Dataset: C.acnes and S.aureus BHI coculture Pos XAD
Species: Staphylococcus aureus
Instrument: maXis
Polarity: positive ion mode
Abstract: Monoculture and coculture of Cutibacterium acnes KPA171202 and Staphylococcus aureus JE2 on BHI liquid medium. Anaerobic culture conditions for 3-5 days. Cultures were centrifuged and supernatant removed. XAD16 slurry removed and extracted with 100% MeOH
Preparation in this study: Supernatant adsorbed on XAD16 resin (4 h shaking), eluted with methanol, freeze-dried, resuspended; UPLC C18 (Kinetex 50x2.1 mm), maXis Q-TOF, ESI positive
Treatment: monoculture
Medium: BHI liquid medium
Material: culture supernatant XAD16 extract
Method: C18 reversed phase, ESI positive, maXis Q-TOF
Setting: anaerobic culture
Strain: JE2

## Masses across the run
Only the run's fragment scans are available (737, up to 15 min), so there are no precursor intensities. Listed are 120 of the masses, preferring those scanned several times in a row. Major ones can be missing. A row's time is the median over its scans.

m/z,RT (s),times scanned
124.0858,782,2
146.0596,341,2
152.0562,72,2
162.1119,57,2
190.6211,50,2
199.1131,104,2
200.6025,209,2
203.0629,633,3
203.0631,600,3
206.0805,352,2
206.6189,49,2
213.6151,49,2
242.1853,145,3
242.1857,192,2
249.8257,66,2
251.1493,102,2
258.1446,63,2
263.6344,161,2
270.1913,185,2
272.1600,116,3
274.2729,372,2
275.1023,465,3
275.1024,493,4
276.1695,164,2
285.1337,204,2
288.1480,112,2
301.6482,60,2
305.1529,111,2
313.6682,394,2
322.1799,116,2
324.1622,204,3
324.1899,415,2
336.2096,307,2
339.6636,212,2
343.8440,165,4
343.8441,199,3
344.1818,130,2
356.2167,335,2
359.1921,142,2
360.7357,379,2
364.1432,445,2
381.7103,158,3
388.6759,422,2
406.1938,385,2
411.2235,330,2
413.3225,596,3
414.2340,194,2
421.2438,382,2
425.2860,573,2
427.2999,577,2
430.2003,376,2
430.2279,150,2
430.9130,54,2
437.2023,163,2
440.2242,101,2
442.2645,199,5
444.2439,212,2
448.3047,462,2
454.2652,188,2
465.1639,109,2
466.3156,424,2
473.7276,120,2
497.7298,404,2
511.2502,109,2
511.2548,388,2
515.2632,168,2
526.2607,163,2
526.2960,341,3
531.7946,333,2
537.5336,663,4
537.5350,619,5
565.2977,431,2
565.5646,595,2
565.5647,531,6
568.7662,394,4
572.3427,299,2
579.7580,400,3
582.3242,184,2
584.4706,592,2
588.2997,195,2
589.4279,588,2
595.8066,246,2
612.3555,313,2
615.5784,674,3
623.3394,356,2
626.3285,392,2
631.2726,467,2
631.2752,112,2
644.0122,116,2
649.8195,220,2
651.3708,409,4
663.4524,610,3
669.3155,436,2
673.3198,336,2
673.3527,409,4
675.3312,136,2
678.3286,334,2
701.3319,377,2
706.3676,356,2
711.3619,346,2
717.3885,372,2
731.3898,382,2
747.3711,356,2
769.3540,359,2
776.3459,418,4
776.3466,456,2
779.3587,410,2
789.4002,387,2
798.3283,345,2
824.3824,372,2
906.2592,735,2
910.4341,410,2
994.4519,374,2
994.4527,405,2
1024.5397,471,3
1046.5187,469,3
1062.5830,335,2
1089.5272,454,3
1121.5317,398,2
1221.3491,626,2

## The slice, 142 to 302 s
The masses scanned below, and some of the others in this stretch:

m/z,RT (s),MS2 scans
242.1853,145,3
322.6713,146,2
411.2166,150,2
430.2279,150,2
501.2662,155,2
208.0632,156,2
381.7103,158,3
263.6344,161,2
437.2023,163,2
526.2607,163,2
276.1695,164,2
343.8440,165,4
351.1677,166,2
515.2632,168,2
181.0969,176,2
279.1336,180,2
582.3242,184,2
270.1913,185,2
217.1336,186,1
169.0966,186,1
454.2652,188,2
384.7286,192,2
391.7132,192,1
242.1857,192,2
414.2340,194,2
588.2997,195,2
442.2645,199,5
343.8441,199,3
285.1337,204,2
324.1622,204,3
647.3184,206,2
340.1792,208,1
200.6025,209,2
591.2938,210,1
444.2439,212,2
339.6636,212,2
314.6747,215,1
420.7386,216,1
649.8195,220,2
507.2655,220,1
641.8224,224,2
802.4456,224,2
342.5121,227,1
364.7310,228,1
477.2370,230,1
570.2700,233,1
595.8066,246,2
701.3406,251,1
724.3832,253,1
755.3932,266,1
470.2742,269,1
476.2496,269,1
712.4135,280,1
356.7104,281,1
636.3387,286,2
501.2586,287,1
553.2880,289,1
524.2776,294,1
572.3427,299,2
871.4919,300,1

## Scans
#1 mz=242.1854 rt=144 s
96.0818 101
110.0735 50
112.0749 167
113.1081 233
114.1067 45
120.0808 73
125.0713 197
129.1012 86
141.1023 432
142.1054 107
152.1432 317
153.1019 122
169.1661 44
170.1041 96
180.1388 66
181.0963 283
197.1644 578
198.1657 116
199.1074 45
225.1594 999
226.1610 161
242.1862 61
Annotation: Likely formula C12H23N3O2 ([M+H]+, ion C12H24N3O2+). Estimated probability 0.83.
Peaks:
- 112.0749 C6H10NO+
- 120.0808 C8H10N+
- 125.0713 C6H9N2O+
- 129.1012 C6H13N2O+
- 141.1023 C7H13N2O+
- 152.1432 C10H18N+ (C2H6N2O2 lost)
- 153.1019 C8H13N2O+ (C4H11NO lost)
- 180.1388 C11H18NO+ (CH6N2O lost)
- 197.1644 C11H21N2O+ (CH3NO lost)
- 225.1594 C12H21N2O2+ (NH3 lost)
- 242.1862 C12H24N3O2+ precursor
Possible structures for C12H23N3O2 [M+H]+ (probability):
- 3-(4-aminobutyl)-6-(2-methylpropyl)piperazine-2,5-dione, CC(C)CC1NC(=O)C(CCCCN)NC1=O (25%)
- 3-(4-aminobutyl)-6-[(2S)-butan-2-yl]piperazine-2,5-dione, CCC(C)C1NC(=O)C(CCCCN)NC1=O (in silico) (6%)
- none of these (69%)

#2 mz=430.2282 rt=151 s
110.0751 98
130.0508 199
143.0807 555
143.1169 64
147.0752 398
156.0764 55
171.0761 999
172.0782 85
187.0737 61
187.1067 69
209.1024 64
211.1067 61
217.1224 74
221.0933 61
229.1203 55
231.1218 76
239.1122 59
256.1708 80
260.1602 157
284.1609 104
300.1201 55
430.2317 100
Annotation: Likely formula C18H31N5O7 ([M+H]+, ion C18H32N5O7+). Estimated probability 0.94.
Peaks:
- 143.0807 C6H11N2O2+
- 143.1169 C7H15N2O+
- 147.0752 C5H11N2O3+
- 156.0764 C6H10N3O2+
- 171.0761 C7H11N2O3+
- 187.1067 C8H15N2O3+
- 211.1067 C10H15N2O3+
- 217.1224 C14H17O2+
- 260.1602 C11H22N3O4+
- 430.2317 C18H32N5O7+ precursor

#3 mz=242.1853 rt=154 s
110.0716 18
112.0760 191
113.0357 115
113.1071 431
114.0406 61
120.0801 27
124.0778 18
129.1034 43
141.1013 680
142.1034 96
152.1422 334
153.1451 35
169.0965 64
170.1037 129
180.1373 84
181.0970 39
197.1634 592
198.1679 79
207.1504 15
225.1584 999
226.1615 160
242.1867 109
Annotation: Likely formula C12H23N3O2 ([M+H]+, ion C12H24N3O2+). Estimated probability 0.85.
Peaks:
- 112.0760 C6H10NO+
- 113.1071 C6H13N2+
- 141.1013 C7H13N2O+
- 152.1422 C10H18N+ (C2H6N2O2 lost)
- 169.0965 C8H13N2O2+ (C4H11N lost)
- 180.1373 C11H18NO+ (CH6N2O lost)
- 197.1634 C11H21N2O+ (CH3NO lost)
- 225.1584 C12H21N2O2+ (NH3 lost)
- 242.1867 C12H24N3O2+ precursor
Possible structures for C12H23N3O2 [M+H]+ (probability):
- 3-(4-aminobutyl)-6-(2-methylpropyl)piperazine-2,5-dione, CC(C)CC1NC(=O)C(CCCCN)NC1=O (25%)
- 3-(4-aminobutyl)-6-[(2S)-butan-2-yl]piperazine-2,5-dione, CCC(C)C1NC(=O)C(CCCCN)NC1=O (in silico) (6%)
- none of these (69%)

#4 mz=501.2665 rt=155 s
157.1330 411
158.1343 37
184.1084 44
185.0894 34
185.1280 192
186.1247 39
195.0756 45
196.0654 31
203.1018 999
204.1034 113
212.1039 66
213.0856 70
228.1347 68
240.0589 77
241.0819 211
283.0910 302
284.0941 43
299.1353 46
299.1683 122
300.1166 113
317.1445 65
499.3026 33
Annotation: Likely formula C21H36N6O8 ([M+H]+, ion C21H37N6O8+). Estimated probability 0.97.
Peaks:
- 157.1330 C8H17N2O+
- 184.1084 C8H14N3O2+
- 185.1280 C9H17N2O2+
- 195.0756 C9H11N2O3+
- 203.1018 C8H15N2O4+
- 213.0856 C9H13N2O4+
- 283.0910 C12H15N2O6+
- 317.1445 C12H21N4O6+
Possible structures for C21H36N6O8 [M+H]+ (probability):
- CC(C)CC(NC(=O)C(C)N)C(=O)NC(CC(N)=O)C(=O)N1CCCC1C(=O)NC(CO)C(=O)O (in silico) (7%)
- CCC(C)C(NC(=O)C(C)N)C(=O)NC(CC(N)=O)C(=O)N1CCCC1C(=O)NC(CO)C(=O)O (in silico) (4%)
- none of these (89%)

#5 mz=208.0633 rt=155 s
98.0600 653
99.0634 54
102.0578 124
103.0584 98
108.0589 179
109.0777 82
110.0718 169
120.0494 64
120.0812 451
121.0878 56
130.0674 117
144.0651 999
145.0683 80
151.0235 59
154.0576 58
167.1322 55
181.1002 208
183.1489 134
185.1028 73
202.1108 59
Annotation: Likely formula C7H13NO4S ([M+H]+, ion C7H14NO4S+). Estimated probability 0.94.
Peaks:
- 98.0600 C5H8NO+
- 130.0674 C6H12NS+ (CH2O4 lost)
- 144.0651 C6H10NO3+ (CH4OS lost)
Possible structures for C7H13NO4S [M+H]+ (probability):
- N-Acetylmethionine sulfoxide, CC(=O)NC(CCS(C)=O)C(=O)O (40%)
- none of these (60%)

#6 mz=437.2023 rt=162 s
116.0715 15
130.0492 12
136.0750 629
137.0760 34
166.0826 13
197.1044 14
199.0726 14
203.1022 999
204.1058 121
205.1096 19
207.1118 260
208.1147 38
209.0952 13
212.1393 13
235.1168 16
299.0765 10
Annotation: Likely formula C20H28N4O7 ([M+H]+, ion C20H29N4O7+). Estimated probability 0.94. Class: Polypeptides.
Peaks:
- 136.0750 C8H10NO+
- 203.1022 C8H15N2O4+
- 207.1118 C11H15N2O2+
Possible structures for C20H28N4O7 [M+H]+ (probability):
- CC(N)C(=O)NC(Cc1ccc(O)cc1)C(=O)N1CCCC1C(=O)NC(CO)C(=O)O (in silico) (21%)
- none of these (79%)

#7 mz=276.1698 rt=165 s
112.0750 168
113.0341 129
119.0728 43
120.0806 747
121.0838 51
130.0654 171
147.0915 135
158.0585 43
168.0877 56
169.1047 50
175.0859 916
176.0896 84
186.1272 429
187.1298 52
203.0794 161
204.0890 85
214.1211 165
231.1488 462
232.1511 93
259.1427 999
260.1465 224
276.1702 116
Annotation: Composition C15H22N3O2+; not identified further. Estimated probability 1.00.
Peaks:
- 112.0750 C6H10NO+
- 113.0341 C4H5N2O2+
- 120.0806 C8H10N+
- 130.0654 C9H8N+
- 147.0915 C9H11N2+
- 175.0859 C10H11N2O+
- 186.1272 C13H16N+ (C2H6N2O2 lost)
- 214.1211 C14H16NO+ (CH6N2O lost)
- 231.1488 C14H19N2O+ (CH3NO lost)
- 259.1427 C15H19N2O2+ (NH3 lost)
- 276.1702 C15H22N3O2+ precursor

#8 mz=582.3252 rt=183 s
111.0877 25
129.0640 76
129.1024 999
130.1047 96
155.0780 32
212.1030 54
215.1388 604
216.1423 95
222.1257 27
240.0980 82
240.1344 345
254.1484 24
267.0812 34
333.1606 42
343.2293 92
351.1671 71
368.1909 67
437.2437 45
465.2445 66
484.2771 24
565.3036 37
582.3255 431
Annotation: Likely formula C26H43N7O8 ([M+H]+, ion C26H44N7O8+). Estimated probability 0.95.
Peaks:
- 129.1024 C6H13N2O+
- 212.1030 C9H14N3O3+
- 215.1388 C10H19N2O3+
- 240.1344 C11H18N3O3+
- 343.2293 C11H31N6O6+
- 368.1909 C16H26N5O5+
- 582.3255 C26H44N7O8+ precursor

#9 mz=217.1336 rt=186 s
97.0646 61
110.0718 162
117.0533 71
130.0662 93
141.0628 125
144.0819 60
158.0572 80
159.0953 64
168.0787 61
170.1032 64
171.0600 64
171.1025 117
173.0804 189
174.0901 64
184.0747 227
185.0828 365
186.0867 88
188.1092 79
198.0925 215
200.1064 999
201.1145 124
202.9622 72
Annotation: Likely formula C13H16N2O ([M+H]+, ion C13H17N2O+). Estimated probability 0.94.
Peaks:
- 97.0646 C6H9O+
- 174.0901 C11H12NO+ (C2H5N lost)
- 185.0828 C12H11NO+•
- 200.1064 C13H14NO+ (NH3 lost)
- 201.1145 C13H15NO+•
Possible structures for C13H16N2O [M+H]+ (probability):
- 1,1-dimethyl-2,3,4,9-tetrahydropyrido[3,4-b]indol-7-ol, CC1(C)NCCc2c1[nH]c1cc(O)ccc21 (15%)
- 1-ethyl-2,3,4,9-tetrahydro-1H-pyrido[3,4-b]indol-6-ol, CCC1NCCc2c1[nH]c1ccc(O)cc21 (6%)
- 1,1-dimethyl-2,3,4,9-tetrahydropyrido[3,4-b]indol-6-ol, CC1(C)NCCc2c1[nH]c1ccc(O)cc21 (in silico) (4%)
- none of these (75%)

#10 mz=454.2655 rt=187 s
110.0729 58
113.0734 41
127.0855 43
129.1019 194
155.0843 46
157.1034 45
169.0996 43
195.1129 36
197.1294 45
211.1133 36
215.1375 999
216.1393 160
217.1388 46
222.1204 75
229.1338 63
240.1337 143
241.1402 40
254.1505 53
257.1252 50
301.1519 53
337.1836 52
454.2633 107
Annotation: Likely formula C21H35N5O6 ([M+H]+, ion C21H36N5O6+). Estimated probability 0.93.
Peaks:
- 127.0855 C6H11N2O+
- 129.1019 C6H13N2O+
- 155.0843 C12H11+
- 169.0996 C13H13+
- 215.1375 C10H19N2O3+
- 229.1338 C14H17N2O+
- 240.1337 C11H18N3O3+
- 454.2633 C21H36N5O6+ precursor
Possible structures for C21H35N5O6 [M+H]+ (probability):
- CC(C)C(NC(=O)C1CCCN1C(=O)C(CCCCN)NC(=O)C1CCC(=O)N1)C(=O)O (in silico) (22%)
- none of these (78%)

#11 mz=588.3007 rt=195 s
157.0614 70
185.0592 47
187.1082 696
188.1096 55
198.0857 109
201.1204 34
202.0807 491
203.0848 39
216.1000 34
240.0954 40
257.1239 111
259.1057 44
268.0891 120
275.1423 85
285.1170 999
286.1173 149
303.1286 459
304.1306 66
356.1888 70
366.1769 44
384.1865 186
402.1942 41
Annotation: Likely formula C24H41N7O10 ([M+H]+, ion C24H42N7O10+). Estimated probability 0.94.
Peaks:
- 185.0592 C12H9O2+
- 187.1082 C8H15N2O3+
- 198.0857 C8H12N3O3+
- 202.0807 C7H12N3O4+
- 286.1173 C15H16N3O3+
- 402.1942 C11H28N7O9+

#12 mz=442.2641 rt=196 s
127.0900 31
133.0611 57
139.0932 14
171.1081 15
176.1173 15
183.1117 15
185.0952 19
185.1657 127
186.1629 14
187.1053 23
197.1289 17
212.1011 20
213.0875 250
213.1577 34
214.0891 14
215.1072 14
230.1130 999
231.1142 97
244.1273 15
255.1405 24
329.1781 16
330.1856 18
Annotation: Likely formula C20H35N5O6 ([M+H]+, ion C20H36N5O6+). Estimated probability 0.98.
Peaks:
- 133.0611 C4H9N2O3+
- 213.0875 C9H13N2O4+
- 230.1130 C9H16N3O4+
Possible structures for C20H35N5O6 [M+H]+ (probability):
- CCC(C)C(N)C(=O)NC(C(=O)N1CCCC1C(=O)NC(CC(N)=O)C(=O)O)C(C)C (in silico) (10%)
- CC(C)CC(N)C(=O)NC(C(=O)N1CCCC1C(=O)NC(CC(N)=O)C(=O)O)C(C)C (in silico) (7%)
- none of these (83%)

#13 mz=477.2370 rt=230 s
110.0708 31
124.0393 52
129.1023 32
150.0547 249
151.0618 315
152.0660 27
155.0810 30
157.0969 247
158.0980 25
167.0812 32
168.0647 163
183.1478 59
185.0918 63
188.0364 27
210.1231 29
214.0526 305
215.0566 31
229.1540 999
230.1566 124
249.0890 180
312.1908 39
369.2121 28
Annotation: Likely formula C20H36N4O7S ([M+H]+, ion C20H37N4O7S+). Estimated probability 0.91.
Peaks:
- 124.0393 C6H6NO2+
- 150.0547 C8H8NO2+
- 151.0618 C6H7N4O+
- 157.0969 C7H13N2O2+
- 168.0647 C8H10NO3+
- 183.1478 C10H19N2O+
- 185.0918 C8H13N2O3+
- 214.0526 C9H12NO3S+
- 229.1540 C11H21N2O3+
Possible structures for C20H36N4O7S [M+H]+ (probability):
- CCC(C)C(NC(=O)C1CCCN1C(=O)C(CCS(C)=O)NC(=O)C(N)C(C)O)C(=O)O (in silico) (8%)
- CC(C)CC(NC(=O)C1CCCN1C(=O)C(CCS(C)=O)NC(=O)C(N)C(C)O)C(=O)O (in silico) (3%)
- none of these (89%)

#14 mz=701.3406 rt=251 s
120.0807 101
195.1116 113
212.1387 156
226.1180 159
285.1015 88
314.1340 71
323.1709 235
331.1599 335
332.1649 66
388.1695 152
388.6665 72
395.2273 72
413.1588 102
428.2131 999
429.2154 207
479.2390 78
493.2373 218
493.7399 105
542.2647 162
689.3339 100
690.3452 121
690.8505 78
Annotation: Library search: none. Candidate ion formulas, none certain: C41H47F2N2O6+, score 0.84. The first would be C41H46F2N2O6 as [M+H]+. Under C41H47F2N2O6+: fragments: 542.2647 C38H34F2N+, 395.2273 C25H29F2N2+, 195.1116 C10H15N2O2+.

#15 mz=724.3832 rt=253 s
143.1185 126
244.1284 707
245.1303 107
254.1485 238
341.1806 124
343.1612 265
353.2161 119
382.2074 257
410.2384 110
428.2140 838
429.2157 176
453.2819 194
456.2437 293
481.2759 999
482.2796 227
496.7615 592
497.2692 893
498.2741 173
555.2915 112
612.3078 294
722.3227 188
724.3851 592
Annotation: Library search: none. No confident formula.

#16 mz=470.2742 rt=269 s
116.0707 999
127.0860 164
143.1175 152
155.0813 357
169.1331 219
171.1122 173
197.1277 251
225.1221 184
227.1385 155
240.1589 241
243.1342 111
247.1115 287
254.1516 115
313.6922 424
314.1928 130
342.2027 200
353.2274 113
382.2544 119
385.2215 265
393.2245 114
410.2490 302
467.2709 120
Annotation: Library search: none. No confident formula. By mass alone: 116.0707 C5H10NO2+.

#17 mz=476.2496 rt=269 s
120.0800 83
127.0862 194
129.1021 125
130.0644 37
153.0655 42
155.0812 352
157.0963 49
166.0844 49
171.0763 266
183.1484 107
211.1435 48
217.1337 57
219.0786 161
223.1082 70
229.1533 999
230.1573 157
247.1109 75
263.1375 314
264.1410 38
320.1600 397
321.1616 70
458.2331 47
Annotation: Best ion formula, uncertain: C23H34N5O6+. Estimated probability 0.51.
Peaks:
- 120.0800 C8H10N+
- 127.0862 C6H11N2O+
- 129.1021 C6H13N2O+
- 153.0655 C7H9N2O2+
- 155.0812 C7H11N2O2+
- 157.0963 C7H13N2O2+
- 171.0763 C7H11N2O3+
- 183.1484 C10H19N2O+
- 211.1435 C11H19N2O2+
- 217.1337 C13H17N2O+
- 223.1082 C11H15N2O3+
- 229.1533 C11H21N2O3+
- 247.1109 C18H15O+
- 263.1375 C14H19N2O3+
- 320.1600 C16H22N3O4+

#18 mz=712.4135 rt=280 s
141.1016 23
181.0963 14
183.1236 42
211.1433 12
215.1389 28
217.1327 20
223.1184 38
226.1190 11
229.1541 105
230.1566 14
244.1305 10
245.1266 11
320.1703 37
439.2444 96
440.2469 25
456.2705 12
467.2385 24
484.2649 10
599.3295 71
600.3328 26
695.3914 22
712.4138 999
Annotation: Best ion formula, uncertain: C35H54N9O7+. Estimated probability 0.64.
Peaks:
- 141.1016 C7H13N2O+
- 181.0963 C9H13N2O2+
- 183.1236 C8H15N4O+
- 211.1433 C11H19N2O2+
- 215.1389 C10H19N2O3+
- 217.1327 C13H17N2O+
- 223.1184 C10H15N4O2+
- 229.1541 C11H21N2O3+
- 244.1305 C11H14N7+
- 245.1266 C14H17N2O2+
- 712.4138 C35H54N9O7+ precursor

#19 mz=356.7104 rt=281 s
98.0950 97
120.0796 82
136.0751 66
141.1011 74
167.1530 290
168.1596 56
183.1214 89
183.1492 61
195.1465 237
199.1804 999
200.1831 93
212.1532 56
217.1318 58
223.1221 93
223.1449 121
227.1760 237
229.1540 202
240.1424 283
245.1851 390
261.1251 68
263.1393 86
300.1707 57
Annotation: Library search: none. No confident formula. By mass alone: 120.0796 C8H10N+.

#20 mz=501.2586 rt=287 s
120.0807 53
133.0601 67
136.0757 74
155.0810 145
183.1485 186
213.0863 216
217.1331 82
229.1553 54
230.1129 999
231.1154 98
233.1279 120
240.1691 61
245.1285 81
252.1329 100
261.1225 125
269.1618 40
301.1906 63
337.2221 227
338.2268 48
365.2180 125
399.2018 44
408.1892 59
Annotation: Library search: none. Candidate ion formulas, none certain: C27H37N2O7+, score 0.31. By mass alone: 136.0757 C8H10NO+, 120.0807 C8H10N+.

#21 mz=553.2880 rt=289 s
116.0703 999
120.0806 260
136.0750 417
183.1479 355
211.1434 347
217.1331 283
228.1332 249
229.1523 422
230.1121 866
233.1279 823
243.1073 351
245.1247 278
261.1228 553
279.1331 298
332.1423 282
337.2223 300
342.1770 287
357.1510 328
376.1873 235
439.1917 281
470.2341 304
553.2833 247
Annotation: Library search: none. No confident formula. By mass alone: 120.0806 C8H10N+, 116.0703 C5H10NO2+. Often a marker: 120.0806 (phenylalanine immonium); isomers are possible.

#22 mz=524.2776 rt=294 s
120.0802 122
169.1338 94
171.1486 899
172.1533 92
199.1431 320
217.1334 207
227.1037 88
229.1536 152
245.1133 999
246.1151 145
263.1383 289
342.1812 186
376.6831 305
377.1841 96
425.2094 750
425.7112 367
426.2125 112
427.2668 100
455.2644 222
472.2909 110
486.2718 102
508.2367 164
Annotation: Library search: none. No confident formula. By mass alone: 169.1338 C9H17N2O+, 120.0802 C8H10N+.

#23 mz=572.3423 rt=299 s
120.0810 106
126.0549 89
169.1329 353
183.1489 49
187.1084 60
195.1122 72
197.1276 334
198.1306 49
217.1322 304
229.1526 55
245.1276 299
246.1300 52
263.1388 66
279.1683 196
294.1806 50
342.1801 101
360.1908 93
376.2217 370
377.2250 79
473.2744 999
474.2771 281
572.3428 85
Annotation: [M+H]+ of C30H45N5O6; a weak lead is CC(C)CC(NC(=O)C(Cc1ccccc1)NC(=O)C1CCCN1C(=O)C1CCCN1C(=O)C(N)C(C)C)C(=O)O or something close to it. Estimated probability 0.52.
Peaks:
- 120.0810 C8H10N+
- 126.0549 C6H8NO2+
- 169.1329 C9H17N2O+
- 183.1489 C10H19N2O+
- 195.1122 C10H15N2O2+
- 197.1276 C10H17N2O2+
- 217.1322 C13H17N2O+
- 245.1276 C14H17N2O2+
- 263.1388 C14H19N2O3+
- 279.1683 C15H23N2O3+
- 294.1806 C15H24N3O3+
- 342.1801 C19H24N3O3+
- 360.1908 C19H26N3O4+
- 376.2217 C20H30N3O4+
- 473.2744 C25H37N4O5+ (C5H9NO lost)
- 572.3428 C30H46N5O6+ precursor
Possible structures for C30H45N5O6 [M+H]+ (probability):
- CC(C)CC(NC(=O)C(Cc1ccccc1)NC(=O)C1CCCN1C(=O)C1CCCN1C(=O)C(N)C(C)C)C(=O)O (30%)
- CCC(C)C(NC(=O)C(Cc1ccccc1)NC(=O)C1CCCN1C(=O)C1CCCN1C(=O)C(N)C(C)C)C(=O)O (in silico) (3%)
- none of these (67%)

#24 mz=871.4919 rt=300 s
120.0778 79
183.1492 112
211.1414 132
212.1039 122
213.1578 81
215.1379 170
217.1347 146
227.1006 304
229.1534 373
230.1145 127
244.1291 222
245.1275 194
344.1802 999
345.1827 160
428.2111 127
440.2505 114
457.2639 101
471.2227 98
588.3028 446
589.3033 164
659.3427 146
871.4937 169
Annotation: Likely formula C43H66N8O11 ([M+H]+, ion C43H67N8O11+). Estimated probability 0.72.
Peaks:
- 183.1492 C10H19N2O+
- 215.1379 C10H19N2O3+
- 229.1534 C11H21N2O3+
- 230.1145 C10H12N7+
- 245.1275 C14H17N2O2+
- 659.3427 C36H51O11+
- 871.4937 C43H67N8O11+ precursor

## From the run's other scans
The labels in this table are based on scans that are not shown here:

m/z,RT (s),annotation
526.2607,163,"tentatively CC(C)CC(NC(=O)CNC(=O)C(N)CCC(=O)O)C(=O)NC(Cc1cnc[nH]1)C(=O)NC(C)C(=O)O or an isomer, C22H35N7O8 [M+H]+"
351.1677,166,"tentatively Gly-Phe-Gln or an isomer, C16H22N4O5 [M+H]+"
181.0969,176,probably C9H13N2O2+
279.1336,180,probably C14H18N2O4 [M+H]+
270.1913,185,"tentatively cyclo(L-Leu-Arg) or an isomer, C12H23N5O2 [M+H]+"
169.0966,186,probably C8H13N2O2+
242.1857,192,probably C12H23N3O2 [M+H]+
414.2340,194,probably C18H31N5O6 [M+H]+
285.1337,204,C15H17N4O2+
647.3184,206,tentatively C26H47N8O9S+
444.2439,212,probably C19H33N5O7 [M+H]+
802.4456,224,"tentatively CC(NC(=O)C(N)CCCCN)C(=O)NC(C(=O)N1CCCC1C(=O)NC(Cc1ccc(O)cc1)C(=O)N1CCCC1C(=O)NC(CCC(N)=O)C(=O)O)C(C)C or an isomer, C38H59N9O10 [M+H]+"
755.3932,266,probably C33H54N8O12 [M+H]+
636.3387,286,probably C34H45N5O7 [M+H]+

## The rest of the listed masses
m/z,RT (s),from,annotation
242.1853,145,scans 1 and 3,probably C12H23N3O2 [M+H]+
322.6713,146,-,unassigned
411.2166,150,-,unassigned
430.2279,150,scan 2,probably C18H31N5O7 [M+H]+
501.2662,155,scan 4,probably C21H36N6O8 [M+H]+
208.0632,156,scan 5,probably C7H13NO4S [M+H]+
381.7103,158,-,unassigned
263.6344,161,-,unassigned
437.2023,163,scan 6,probably C20H28N4O7 [M+H]+
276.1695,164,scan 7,C15H22N3O2+
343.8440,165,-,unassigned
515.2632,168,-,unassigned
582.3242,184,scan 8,probably C26H43N7O8 [M+H]+
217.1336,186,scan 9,probably C13H16N2O [M+H]+
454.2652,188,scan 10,probably C21H35N5O6 [M+H]+
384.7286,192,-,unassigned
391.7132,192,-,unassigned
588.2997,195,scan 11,probably C24H41N7O10 [M+H]+
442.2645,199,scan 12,probably C20H35N5O6 [M+H]+
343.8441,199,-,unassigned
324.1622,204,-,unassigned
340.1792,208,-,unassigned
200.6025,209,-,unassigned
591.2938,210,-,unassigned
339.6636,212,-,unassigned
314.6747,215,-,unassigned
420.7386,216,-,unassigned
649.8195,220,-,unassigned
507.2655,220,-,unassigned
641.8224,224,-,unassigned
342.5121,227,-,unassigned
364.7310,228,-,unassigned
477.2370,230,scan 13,probably C20H36N4O7S [M+H]+
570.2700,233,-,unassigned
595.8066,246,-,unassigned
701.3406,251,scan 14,unassigned
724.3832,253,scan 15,unassigned
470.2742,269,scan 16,unassigned
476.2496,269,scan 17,tentatively C23H34N5O6+
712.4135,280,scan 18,tentatively C35H54N9O7+
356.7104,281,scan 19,unassigned
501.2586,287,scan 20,unassigned
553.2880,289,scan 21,unassigned
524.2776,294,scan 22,unassigned
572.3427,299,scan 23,"tentatively CC(C)CC(NC(=O)C(Cc1ccccc1)NC(=O)C1CCCN1C(=O)C1CCCN1C(=O)C(N)C(C)C)C(=O)O or an isomer, C30H45N5O6 [M+H]+"
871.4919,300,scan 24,probably C43H66N8O11 [M+H]+